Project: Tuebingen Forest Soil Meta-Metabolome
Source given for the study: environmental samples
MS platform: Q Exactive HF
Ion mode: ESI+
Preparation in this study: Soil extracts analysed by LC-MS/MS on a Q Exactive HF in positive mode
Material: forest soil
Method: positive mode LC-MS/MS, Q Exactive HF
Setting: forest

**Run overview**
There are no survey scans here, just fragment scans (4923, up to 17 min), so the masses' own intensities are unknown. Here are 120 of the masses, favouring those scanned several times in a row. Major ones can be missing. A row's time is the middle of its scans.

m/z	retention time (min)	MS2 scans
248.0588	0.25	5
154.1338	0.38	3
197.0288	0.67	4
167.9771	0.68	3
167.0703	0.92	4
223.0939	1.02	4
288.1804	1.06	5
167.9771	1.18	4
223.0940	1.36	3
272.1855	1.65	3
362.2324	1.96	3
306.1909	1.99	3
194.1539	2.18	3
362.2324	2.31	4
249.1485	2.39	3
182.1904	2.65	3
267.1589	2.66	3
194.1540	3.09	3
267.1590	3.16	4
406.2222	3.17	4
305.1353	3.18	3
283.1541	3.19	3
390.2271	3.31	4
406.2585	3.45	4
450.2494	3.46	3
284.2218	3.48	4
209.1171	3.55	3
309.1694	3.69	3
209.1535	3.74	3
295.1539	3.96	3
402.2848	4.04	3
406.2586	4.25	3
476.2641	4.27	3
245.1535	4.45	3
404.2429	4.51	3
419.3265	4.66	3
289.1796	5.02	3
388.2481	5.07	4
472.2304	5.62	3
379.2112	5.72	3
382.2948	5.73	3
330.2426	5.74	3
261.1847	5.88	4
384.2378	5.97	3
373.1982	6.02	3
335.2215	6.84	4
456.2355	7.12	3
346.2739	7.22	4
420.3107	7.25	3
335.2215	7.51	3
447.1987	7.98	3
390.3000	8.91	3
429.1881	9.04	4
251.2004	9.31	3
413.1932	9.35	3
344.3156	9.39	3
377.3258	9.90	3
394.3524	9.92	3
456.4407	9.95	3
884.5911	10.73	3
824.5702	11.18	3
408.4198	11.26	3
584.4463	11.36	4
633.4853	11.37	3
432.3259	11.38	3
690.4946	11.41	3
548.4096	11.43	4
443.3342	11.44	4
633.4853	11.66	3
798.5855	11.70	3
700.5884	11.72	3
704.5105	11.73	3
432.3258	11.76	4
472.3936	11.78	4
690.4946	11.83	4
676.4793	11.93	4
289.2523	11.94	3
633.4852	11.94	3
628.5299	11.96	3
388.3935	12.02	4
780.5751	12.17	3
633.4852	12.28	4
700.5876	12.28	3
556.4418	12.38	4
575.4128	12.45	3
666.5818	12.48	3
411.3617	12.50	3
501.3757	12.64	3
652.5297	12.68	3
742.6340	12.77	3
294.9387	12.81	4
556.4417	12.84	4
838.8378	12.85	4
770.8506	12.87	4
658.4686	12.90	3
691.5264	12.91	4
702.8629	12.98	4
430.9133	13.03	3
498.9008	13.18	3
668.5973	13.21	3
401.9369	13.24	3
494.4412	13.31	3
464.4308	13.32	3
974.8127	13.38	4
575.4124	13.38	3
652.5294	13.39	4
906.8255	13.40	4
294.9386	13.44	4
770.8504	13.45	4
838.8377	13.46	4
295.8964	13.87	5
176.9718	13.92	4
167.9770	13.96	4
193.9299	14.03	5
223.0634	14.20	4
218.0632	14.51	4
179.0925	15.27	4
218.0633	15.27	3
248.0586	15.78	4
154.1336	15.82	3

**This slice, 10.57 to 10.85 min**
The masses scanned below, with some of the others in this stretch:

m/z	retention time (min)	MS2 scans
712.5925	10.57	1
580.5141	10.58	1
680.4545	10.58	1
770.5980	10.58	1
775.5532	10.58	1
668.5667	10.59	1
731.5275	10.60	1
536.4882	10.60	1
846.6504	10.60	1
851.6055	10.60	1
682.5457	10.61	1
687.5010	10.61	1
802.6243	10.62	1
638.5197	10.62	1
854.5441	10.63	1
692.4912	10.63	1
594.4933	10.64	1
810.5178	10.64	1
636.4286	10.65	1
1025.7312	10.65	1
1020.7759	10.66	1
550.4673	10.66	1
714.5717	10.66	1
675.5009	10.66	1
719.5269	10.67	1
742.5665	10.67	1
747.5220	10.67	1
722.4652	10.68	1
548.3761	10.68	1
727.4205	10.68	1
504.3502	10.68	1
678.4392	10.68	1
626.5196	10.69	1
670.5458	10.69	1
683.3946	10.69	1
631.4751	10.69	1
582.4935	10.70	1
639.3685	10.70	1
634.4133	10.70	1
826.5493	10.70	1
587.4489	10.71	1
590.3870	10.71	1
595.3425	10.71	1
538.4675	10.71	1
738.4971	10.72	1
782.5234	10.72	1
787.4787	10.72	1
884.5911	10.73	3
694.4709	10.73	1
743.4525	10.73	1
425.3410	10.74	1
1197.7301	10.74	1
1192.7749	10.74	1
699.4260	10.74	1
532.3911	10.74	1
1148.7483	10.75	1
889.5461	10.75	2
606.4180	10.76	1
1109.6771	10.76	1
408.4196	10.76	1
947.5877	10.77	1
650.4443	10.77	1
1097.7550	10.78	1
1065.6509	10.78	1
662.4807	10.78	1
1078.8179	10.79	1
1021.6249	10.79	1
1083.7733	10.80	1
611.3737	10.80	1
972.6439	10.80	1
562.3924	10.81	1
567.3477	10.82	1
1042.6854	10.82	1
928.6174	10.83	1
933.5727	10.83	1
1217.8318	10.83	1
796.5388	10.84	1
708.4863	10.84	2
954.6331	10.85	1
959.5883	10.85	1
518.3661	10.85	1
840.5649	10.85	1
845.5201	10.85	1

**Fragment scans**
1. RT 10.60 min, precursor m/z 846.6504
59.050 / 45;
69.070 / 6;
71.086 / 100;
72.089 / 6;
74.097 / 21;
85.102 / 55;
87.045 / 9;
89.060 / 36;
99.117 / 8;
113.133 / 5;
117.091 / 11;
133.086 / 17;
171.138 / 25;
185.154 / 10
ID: Ion formula probably C43H92NO14+. (p = 0.82). Class: Organooxygen compounds.
Assigned peaks:
- 59.050 C3H7O+
- 69.070 C5H9+
- 71.086 C5H11+
- 85.102 C6H13+
- 87.045 C4H7O2+
- 89.060 C4H9O2+
- 99.117 C7H15+
- 113.133 C8H17+
- 117.091 C6H13O2+
- 171.138 C10H19O2+
- 185.154 C11H21O2+

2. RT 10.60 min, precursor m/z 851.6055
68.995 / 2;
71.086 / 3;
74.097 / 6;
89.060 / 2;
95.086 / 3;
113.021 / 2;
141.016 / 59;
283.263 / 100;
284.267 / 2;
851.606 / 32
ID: Ion C43H88NaO14+, likely [M+Na]+ of C43H88O14; structure open. (p = 0.77). Class: Organooxygen compounds. This ion alone may not settle the call.
Assigned peaks:
- 283.263 C18H35O2+
- 851.606 precursor

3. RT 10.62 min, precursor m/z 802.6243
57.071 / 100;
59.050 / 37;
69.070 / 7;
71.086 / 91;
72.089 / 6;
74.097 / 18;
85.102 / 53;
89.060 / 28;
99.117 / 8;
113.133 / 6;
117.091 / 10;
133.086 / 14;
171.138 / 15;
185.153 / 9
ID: Ion C41H88NO13+, likely [M+NH4]+ of C41H84O13; structure open. (p = 0.90). Class: Organooxygen compounds.
Ranked candidates for C41H84O13 [M+NH4]+:
- CCCCCCCCCCCCOCC(C)OCC(C)OCC(C)OCC(C)OCC(C)OCCOCCOCCOCCOCCOCCOCCO (in silico) (14%)
- other (86%)
Assigned peaks:
- 57.071 C4H9+
- 59.050 C3H7O+
- 69.070 C5H9+
- 71.086 C5H11+
- 85.102 C6H13+
- 89.060 C4H9O2+
- 99.117 C7H15+
- 113.133 C8H17+
- 117.091 C6H13O2+
- 171.138 C10H19O2+
- 185.153 C11H21O2+

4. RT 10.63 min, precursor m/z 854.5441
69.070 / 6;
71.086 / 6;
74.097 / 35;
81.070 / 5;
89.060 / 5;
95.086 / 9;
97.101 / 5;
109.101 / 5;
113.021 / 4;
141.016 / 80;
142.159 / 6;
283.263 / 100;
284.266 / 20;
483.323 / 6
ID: By mass alone: 97.101 C7H13+, 95.086 C7H11+, 89.060 C4H9O2+, 81.070 C6H9+, 74.097 C4H12N+, 71.086 C5H11+, 69.070 C5H9+. Formula: undetermined. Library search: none.

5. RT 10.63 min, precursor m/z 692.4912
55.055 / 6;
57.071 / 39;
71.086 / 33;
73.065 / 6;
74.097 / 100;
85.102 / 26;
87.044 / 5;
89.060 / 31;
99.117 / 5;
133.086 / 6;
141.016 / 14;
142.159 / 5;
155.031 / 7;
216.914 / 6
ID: By mass alone: 89.060 C4H9O2+, 85.102 C6H13+, 74.097 C4H12N+, 71.086 C5H11+. Formula: undetermined. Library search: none.

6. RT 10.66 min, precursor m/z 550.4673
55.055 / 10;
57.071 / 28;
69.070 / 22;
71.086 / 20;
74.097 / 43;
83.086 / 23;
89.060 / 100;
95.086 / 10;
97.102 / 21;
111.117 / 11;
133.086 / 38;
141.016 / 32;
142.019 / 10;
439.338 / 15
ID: Ion formula C30H64NO7+; adduct and structure open. (p = 0.95). Class: Organooxygen compounds.
Assigned peaks:
- 55.055 C4H7+
- 57.071 C4H9+
- 69.070 C5H9+
- 71.086 C5H11+
- 83.086 C6H11+
- 95.086 C7H11+
- 97.102 C7H13+
- 111.117 C8H15+

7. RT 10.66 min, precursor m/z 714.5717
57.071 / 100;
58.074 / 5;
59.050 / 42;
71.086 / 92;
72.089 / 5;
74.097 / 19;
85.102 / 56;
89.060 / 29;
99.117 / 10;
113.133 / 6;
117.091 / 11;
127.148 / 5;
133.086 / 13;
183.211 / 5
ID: Ion C37H80NO11+, likely [M+NH4]+ of C37H76O11; structure open. (p = 0.97). Class: Organooxygen compounds.
Assigned peaks:
- 57.071 C4H9+
- 59.050 C3H7O+
- 71.086 C5H11+
- 85.102 C6H13+
- 99.117 C7H15+
- 113.133 C8H17+
- 117.091 C6H13O2+
- 127.148 C9H19+
- 183.211 C13H27+

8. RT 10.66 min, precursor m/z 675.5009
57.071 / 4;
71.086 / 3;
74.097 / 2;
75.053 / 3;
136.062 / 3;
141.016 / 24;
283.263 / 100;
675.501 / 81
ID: Ion C35H72NaO10+, likely [M+Na]+ of C35H72O10; structure open. (p = 0.91). Class: Organooxygen compounds. This ion alone may not settle the call.
Assigned peaks:
- 283.263 C18H35O2+
- 675.501 precursor

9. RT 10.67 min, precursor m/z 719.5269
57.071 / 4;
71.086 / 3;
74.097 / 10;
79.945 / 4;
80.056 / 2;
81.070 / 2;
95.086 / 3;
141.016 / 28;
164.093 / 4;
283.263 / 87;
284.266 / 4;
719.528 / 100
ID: Appears at about the same time as scan 7, and the two masses fit one molecule, C37H76O11, as [M+NH4]+ there and [M+Na]+ here. The ion is then C37H76NaO11+.
Assigned peaks:
- 57.071 C4H9+
- 283.263 C18H35O2+
- 719.528 precursor

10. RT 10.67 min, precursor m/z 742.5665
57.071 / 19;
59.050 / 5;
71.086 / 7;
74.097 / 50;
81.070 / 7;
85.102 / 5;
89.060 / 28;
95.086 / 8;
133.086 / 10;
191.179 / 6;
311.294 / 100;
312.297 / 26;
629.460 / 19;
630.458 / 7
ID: By mass alone: 95.086 C7H11+, 89.060 C4H9O2+, 85.102 C6H13+, 81.070 C6H9+, 74.097 C4H12N+. Formula: undetermined. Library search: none.

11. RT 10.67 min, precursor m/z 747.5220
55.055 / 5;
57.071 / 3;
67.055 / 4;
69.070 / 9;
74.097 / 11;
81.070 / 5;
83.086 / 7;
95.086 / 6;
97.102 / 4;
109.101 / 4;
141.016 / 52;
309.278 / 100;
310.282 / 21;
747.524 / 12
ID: By mass alone: 95.086 C7H11+, 83.086 C6H11+, 81.070 C6H9+, 74.097 C4H12N+, 69.070 C5H9+. Formula: undetermined. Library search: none.

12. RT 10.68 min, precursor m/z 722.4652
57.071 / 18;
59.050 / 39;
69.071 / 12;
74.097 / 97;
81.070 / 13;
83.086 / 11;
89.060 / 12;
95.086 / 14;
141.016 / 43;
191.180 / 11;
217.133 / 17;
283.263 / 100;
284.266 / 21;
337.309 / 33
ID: By mass alone: 95.086 C7H11+, 89.060 C4H9O2+, 83.086 C6H11+, 81.070 C6H9+, 74.097 C4H12N+. Formula: undetermined. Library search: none.

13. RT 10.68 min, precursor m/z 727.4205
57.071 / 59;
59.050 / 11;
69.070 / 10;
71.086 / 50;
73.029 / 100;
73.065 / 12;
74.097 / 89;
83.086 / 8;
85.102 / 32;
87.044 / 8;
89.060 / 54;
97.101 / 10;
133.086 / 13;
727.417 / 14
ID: By mass alone: 97.101 C7H13+, 89.060 C4H9O2+, 87.044 C4H7O2+, 85.102 C6H13+, 83.086 C6H11+, 74.097 C4H12N+, 73.029 C3H5O2+, 71.086 C5H11+, 69.070 C5H9+. Formula: undetermined. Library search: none.

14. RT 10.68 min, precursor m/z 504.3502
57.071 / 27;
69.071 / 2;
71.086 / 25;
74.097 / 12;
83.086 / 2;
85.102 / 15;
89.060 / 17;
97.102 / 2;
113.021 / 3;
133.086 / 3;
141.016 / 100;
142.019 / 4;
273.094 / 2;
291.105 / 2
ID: By mass alone: 89.060 C4H9O2+, 85.102 C6H13+. Tentative formulas, best first: C24H51NNaO8+ 0.10. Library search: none.

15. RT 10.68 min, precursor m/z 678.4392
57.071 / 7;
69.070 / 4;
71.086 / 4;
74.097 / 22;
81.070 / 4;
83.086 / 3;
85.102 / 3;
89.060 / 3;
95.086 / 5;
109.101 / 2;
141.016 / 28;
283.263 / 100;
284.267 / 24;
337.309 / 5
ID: Ion formula probably C34H64NO12+. The call may need more than this one scan. (p = 0.54).
Assigned peaks:
- 57.071 C4H9+
- 71.086 C5H11+
- 81.070 C6H9+
- 95.086 C7H11+
- 283.263 C18H35O2+

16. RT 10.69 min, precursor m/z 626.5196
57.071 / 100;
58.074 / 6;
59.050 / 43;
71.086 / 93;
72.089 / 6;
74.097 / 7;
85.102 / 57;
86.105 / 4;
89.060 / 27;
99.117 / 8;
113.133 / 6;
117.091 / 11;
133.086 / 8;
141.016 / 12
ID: Tentatively CCCCCCCCCCCCCCOCC(C)OCC(C)OCC(C)OCCOCCOCCOCCOCCO or a related isomer (C33H68O9, [M+NH4]+). (p = 0.51). Class: Organooxygen compounds.
Assigned peaks:
- 57.071 C4H9+
- 59.050 C3H7O+
- 71.086 C5H11+
- 85.102 C6H13+
- 99.117 C7H15+
- 113.133 C8H17+
- 117.091 C6H13O2+

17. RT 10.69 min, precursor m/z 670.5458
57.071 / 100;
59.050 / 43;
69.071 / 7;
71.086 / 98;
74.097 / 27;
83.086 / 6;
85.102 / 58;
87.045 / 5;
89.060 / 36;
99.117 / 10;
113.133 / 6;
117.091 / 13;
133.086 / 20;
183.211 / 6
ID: Ion formula C35H76NO10+; adduct and structure open. (p = 0.99). Class: Organooxygen compounds.
Assigned peaks:
- 57.071 C4H9+
- 59.050 C3H7O+
- 69.071 C5H9+
- 71.086 C5H11+
- 83.086 C6H11+
- 85.102 C6H13+
- 87.045 C4H7O2+
- 99.117 C7H15+
- 113.133 C8H17+
- 117.091 C6H13O2+
- 183.211 C13H27+

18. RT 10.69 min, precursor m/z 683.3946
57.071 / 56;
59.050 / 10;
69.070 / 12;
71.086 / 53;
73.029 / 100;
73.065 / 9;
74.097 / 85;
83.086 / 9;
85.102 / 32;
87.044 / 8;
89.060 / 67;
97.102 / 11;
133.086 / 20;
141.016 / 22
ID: By mass alone: 97.102 C7H13+, 89.060 C4H9O2+, 87.044 C4H7O2+, 85.102 C6H13+, 83.086 C6H11+, 74.097 C4H12N+, 73.065 C4H9O+, 73.029 C3H5O2+. Formula: undetermined. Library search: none.

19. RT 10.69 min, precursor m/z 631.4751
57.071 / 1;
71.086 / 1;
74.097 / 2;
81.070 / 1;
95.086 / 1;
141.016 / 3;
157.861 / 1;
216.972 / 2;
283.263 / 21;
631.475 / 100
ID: Comes out with scan 16, and together they fit one molecule, C33H68O9, as [M+NH4]+ there and [M+Na]+ here. So this ion is probably C33H68NaO9+.
Assigned peaks:
- 57.071 C4H9+
- 95.086 C7H11+
- 283.263 C18H35O2+
- 631.475 precursor

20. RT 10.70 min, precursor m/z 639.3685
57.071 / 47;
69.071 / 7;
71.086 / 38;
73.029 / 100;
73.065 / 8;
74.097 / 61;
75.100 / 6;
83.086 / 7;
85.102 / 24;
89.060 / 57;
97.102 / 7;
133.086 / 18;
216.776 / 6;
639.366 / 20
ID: By mass alone: 97.102 C7H13+, 89.060 C4H9O2+, 85.102 C6H13+, 83.086 C6H11+, 74.097 C4H12N+, 73.065 C4H9O+. Formula: undetermined. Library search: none.

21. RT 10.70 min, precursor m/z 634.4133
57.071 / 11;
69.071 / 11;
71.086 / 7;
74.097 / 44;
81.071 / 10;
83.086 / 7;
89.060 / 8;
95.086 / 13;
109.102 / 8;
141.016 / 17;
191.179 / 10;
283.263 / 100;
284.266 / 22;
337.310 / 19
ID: By mass alone: 109.102 C8H13+, 95.086 C7H11+, 89.060 C4H9O2+, 83.086 C6H11+, 74.097 C4H12N+. Tentative formulas, best first: C30H61NNaO11+ 0.09. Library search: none.

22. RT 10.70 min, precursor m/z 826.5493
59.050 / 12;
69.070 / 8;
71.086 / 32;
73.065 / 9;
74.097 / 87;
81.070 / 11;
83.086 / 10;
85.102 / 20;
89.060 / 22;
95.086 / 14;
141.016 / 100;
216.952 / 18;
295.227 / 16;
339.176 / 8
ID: By mass alone: 95.086 C7H11+, 89.060 C4H9O2+, 85.102 C6H13+, 83.086 C6H11+, 81.070 C6H9+, 69.070 C5H9+. Formula: undetermined. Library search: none.

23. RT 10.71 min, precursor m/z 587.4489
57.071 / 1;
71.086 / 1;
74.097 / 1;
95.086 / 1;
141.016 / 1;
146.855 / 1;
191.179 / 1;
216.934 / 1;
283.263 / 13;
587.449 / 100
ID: Tentatively CCCCCCCCCCCCOCC(C)OCC(C)OCC(C)OCC(C)OCC(C)OCCOCCO or a related isomer (C31H64O8, [M+Na]+). (p = 0.51). Class: Organooxygen compounds. This ion alone may not settle the call.
Assigned peaks:
- 57.071 C4H9+
- 71.086 C5H11+
- 95.086 C7H11+
- 191.179 C14H23+
- 283.263 C18H35O2+
- 587.449 precursor

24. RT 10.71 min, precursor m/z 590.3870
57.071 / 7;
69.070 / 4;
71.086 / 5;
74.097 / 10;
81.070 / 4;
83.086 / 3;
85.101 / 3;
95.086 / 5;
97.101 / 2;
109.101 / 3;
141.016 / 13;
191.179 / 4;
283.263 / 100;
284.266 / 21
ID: Tentative formulas, best first: C28H57NNaO10+ 0.09. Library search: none.

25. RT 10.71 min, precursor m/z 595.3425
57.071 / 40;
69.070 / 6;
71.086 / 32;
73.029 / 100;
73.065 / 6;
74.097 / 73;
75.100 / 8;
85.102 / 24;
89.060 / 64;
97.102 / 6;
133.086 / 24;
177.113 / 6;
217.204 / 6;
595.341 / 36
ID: By mass alone: 97.102 C7H13+, 89.060 C4H9O2+, 85.102 C6H13+, 74.097 C4H12N+, 73.029 C3H5O2+, 71.086 C5H11+. Formula: undetermined. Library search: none.

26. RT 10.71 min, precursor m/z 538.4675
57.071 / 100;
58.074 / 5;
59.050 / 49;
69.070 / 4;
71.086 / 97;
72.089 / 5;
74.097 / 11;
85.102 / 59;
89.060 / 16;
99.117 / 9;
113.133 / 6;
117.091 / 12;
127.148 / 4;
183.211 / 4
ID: Ion C29H64NO7+, likely [M+NH4]+ of C29H60O7; structure open. (p = 0.91). Class: Organooxygen compounds.
Ranked candidates for C29H60O7 [M+NH4]+:
- CCCCCCCCCCCCCOCC(C)OCC(C)OCC(C)OCC(C)OCCOCCO (25%)
- CCCCCCCCCCCCCCOCC(C)OCC(C)OCC(C)OCCOCCOCCO (4%)
- CCCCCCCCCCCCCCCOCC(C)OCC(C)OCCOCCOCCOCCO (3%)
- other (68%)
Assigned peaks:
- 57.071 C4H9+
- 59.050 C3H7O+
- 69.070 C5H9+
- 71.086 C5H11+
- 85.102 C6H13+
- 99.117 C7H15+
- 113.133 C8H17+
- 117.091 C6H13O2+
- 127.148 C9H19+
- 183.211 C13H27+

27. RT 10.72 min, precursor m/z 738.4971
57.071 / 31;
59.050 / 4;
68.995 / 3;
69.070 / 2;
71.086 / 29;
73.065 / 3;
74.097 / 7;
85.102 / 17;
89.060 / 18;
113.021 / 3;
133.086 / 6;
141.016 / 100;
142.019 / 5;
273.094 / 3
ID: By mass alone: 89.060 C4H9O2+, 85.102 C6H13+. Formula: undetermined. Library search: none.

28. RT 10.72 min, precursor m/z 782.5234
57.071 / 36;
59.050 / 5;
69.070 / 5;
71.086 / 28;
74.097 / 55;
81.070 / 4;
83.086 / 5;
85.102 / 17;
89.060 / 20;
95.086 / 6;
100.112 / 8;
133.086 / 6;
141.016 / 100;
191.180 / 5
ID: By mass alone: 100.112 C6H14N+, 95.086 C7H11+, 89.060 C4H9O2+, 85.102 C6H13+, 74.097 C4H12N+, 69.070 C5H9+. Formula: undetermined. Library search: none.

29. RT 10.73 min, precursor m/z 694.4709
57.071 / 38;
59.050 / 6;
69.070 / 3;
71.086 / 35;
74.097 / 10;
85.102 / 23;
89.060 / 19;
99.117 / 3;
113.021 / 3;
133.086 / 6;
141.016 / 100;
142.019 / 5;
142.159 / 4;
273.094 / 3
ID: By mass alone: 89.060 C4H9O2+, 85.102 C6H13+, 74.097 C4H12N+. Formula: undetermined. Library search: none.

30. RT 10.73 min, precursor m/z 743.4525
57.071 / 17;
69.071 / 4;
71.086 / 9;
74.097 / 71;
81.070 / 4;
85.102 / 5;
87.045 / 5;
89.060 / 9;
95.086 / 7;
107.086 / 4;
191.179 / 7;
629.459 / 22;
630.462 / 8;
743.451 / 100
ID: By mass alone: 107.086 C8H11+, 95.086 C7H11+, 89.060 C4H9O2+, 87.045 C4H7O2+, 81.070 C6H9+, 74.097 C4H12N+, 71.086 C5H11+. Formula: undetermined. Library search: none.

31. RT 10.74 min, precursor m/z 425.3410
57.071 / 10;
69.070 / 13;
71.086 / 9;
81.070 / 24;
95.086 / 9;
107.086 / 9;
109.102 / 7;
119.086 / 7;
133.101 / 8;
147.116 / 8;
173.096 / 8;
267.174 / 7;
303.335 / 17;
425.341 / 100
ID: Ion formula C29H45O2+; adduct and structure open. (p = 0.98).
Assigned peaks:
- 57.071 C4H9+
- 69.070 C5H9+
- 71.086 C5H11+
- 81.070 C6H9+
- 95.086 C7H11+
- 107.086 C8H11+
- 109.102 C8H13+
- 119.086 C9H11+
- 173.096 C12H13O+
- 425.341 precursor

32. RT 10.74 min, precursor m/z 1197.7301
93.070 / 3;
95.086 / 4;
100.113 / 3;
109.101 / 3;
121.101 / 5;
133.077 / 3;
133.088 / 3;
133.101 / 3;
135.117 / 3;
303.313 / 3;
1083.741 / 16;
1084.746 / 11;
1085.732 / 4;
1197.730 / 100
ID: By mass alone: 109.101 C8H13+, 100.113 C6H14N+, 95.086 C7H11+, 93.070 C7H9+. Formula: undetermined. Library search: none.

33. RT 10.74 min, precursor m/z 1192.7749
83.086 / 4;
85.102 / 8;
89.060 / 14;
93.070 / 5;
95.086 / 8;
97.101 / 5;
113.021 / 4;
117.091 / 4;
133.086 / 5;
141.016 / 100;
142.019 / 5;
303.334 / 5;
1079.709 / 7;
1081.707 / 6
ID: By mass alone: 95.086 C7H11+, 93.070 C7H9+, 89.060 C4H9O2+, 85.102 C6H13+. Formula: undetermined. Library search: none.

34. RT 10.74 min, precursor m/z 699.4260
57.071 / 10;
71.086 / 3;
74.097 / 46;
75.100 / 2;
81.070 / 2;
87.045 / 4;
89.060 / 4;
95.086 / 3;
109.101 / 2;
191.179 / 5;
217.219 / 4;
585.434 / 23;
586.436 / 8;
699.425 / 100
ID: By mass alone: 95.086 C7H11+, 89.060 C4H9O2+, 87.045 C4H7O2+, 74.097 C4H12N+. Formula: undetermined. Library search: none.

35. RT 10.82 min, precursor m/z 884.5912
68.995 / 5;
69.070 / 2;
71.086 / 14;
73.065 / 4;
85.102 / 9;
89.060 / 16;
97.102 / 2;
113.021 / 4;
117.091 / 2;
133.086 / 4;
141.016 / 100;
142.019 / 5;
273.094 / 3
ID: By mass alone: 89.060 C4H9O2+, 85.102 C6H13+, 71.086 C5H11+. Formula: undetermined. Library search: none.

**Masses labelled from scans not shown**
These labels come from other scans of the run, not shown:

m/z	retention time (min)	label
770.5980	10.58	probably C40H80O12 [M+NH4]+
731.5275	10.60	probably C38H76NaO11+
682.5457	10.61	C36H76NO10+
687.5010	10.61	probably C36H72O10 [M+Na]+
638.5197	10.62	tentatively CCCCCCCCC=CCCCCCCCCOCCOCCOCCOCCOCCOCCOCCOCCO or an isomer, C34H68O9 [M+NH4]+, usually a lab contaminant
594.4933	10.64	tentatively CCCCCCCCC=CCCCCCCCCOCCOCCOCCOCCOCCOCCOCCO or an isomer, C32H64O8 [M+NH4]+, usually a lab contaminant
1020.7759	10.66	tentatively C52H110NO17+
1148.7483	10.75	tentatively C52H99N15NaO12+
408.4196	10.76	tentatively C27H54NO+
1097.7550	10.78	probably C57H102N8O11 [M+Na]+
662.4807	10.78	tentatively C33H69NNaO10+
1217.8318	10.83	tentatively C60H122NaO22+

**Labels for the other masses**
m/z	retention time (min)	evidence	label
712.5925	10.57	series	probably a PEG-type polymer or detergent, one of a series 44.026 Da apart in neutral mass
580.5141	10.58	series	probably a PEG-type polymer or detergent, one of a series 44.026 Da apart in neutral mass
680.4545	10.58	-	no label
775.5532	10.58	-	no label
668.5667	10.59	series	probably a PEG-type polymer or detergent, one of a series 44.026 Da apart in neutral mass
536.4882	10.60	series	probably a PEG-type polymer or detergent, one of a series 44.026 Da apart in neutral mass
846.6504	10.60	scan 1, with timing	probably [M+NH4]+ of the molecule that gives 851.6055 (C43H88O14)
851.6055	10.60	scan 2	probably C43H88O14 [M+Na]+
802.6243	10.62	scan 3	probably C41H84O13 [M+NH4]+
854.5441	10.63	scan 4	no label
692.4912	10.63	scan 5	no label
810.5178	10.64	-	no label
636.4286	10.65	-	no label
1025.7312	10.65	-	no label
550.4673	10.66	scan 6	C30H64NO7+
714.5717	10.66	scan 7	probably C37H76O11 [M+NH4]+
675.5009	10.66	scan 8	probably C35H72O10 [M+Na]+
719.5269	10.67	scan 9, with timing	probably [M+Na]+ of the molecule that gives 714.5717 (C37H76O11)
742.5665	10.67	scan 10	no label
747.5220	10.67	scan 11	no label
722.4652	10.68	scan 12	no label
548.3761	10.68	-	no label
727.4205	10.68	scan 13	no label
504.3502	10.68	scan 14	no label
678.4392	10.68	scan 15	tentatively C34H64NO12+
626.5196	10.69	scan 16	tentatively CCCCCCCCCCCCCCOCC(C)OCC(C)OCC(C)OCCOCCOCCOCCOCCO or an isomer, C33H68O9 [M+NH4]+, usually a lab contaminant
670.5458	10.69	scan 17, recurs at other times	C35H76NO10+ (perhaps background, or a peak's tail)
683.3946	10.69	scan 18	no label
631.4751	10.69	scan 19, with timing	probably [M+Na]+ of the molecule that gives 626.5196 (C33H68O9), usually a lab contaminant
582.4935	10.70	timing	probably [M+NH4]+ of the molecule that gives 587.4489 (C31H64O8), usually a lab contaminant
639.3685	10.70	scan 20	no label
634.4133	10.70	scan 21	no label
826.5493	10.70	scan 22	no label
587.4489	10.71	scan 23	tentatively CCCCCCCCCCCCOCC(C)OCC(C)OCC(C)OCC(C)OCC(C)OCCOCCO or an isomer, C31H64O8 [M+Na]+, usually a lab contaminant
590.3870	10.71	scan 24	no label
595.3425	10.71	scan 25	no label
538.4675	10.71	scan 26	probably C29H60O7 [M+NH4]+
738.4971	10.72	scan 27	no label
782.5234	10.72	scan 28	no label
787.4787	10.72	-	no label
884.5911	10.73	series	probably a PEG-type polymer or detergent, one of a series 44.026 Da apart in neutral mass
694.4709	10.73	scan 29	no label
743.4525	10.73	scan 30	no label
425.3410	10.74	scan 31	C29H45O2+
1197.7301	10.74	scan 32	no label
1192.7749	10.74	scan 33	no label
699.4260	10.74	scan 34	no label
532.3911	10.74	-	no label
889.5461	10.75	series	probably a PEG-type polymer or detergent, one of a series 44.026 Da apart in neutral mass
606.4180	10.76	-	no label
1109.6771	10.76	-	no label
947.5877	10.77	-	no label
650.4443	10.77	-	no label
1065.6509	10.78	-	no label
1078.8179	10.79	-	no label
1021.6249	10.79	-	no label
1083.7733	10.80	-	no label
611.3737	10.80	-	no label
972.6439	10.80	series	probably a PEG-type polymer or detergent, one of a series 44.026 Da apart in neutral mass
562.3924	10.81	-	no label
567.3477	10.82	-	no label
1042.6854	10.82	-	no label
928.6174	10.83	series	probably a PEG-type polymer or detergent, one of a series 44.026 Da apart in neutral mass
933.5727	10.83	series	probably a PEG-type polymer or detergent, one of a series 44.026 Da apart in neutral mass
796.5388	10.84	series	probably a PEG-type polymer or detergent, one of a series 44.026 Da apart in neutral mass
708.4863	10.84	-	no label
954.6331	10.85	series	probably a PEG-type polymer or detergent, one of a series 44.026 Da apart in neutral mass
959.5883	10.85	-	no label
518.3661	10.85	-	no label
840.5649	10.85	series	probably a PEG-type polymer or detergent, one of a series 44.026 Da apart in neutral mass
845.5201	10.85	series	probably a PEG-type polymer or detergent, one of a series 44.026 Da apart in neutral mass

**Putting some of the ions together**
- At 10.60 min, 2 masses probably come from one molecule, C43H88O14: 851.6055 [M+Na]+ and 846.6504 [M+NH4]+.
- At 10.66 min, 2 masses probably come from one molecule, C37H76O11: 714.5717 [M+NH4]+ and 719.5269 [M+Na]+.
- At 10.69 min, 2 masses probably come from one molecule, tentatively CCCCCCCCCCCCCCOCC(C)OCC(C)OCC(C)OCCOCCOCCOCCOCCO or an isomer (C33H68O9), usually a lab contaminant: 626.5196 [M+NH4]+ and 631.4751 [M+Na]+.
- At 10.71 min, 2 masses probably come from one molecule, tentatively CCCCCCCCCCCCOCC(C)OCC(C)OCC(C)OCC(C)OCC(C)OCCOCCO or an isomer (C31H64O8), usually a lab contaminant: 587.4489 [M+Na]+ and 582.4935 [M+NH4]+.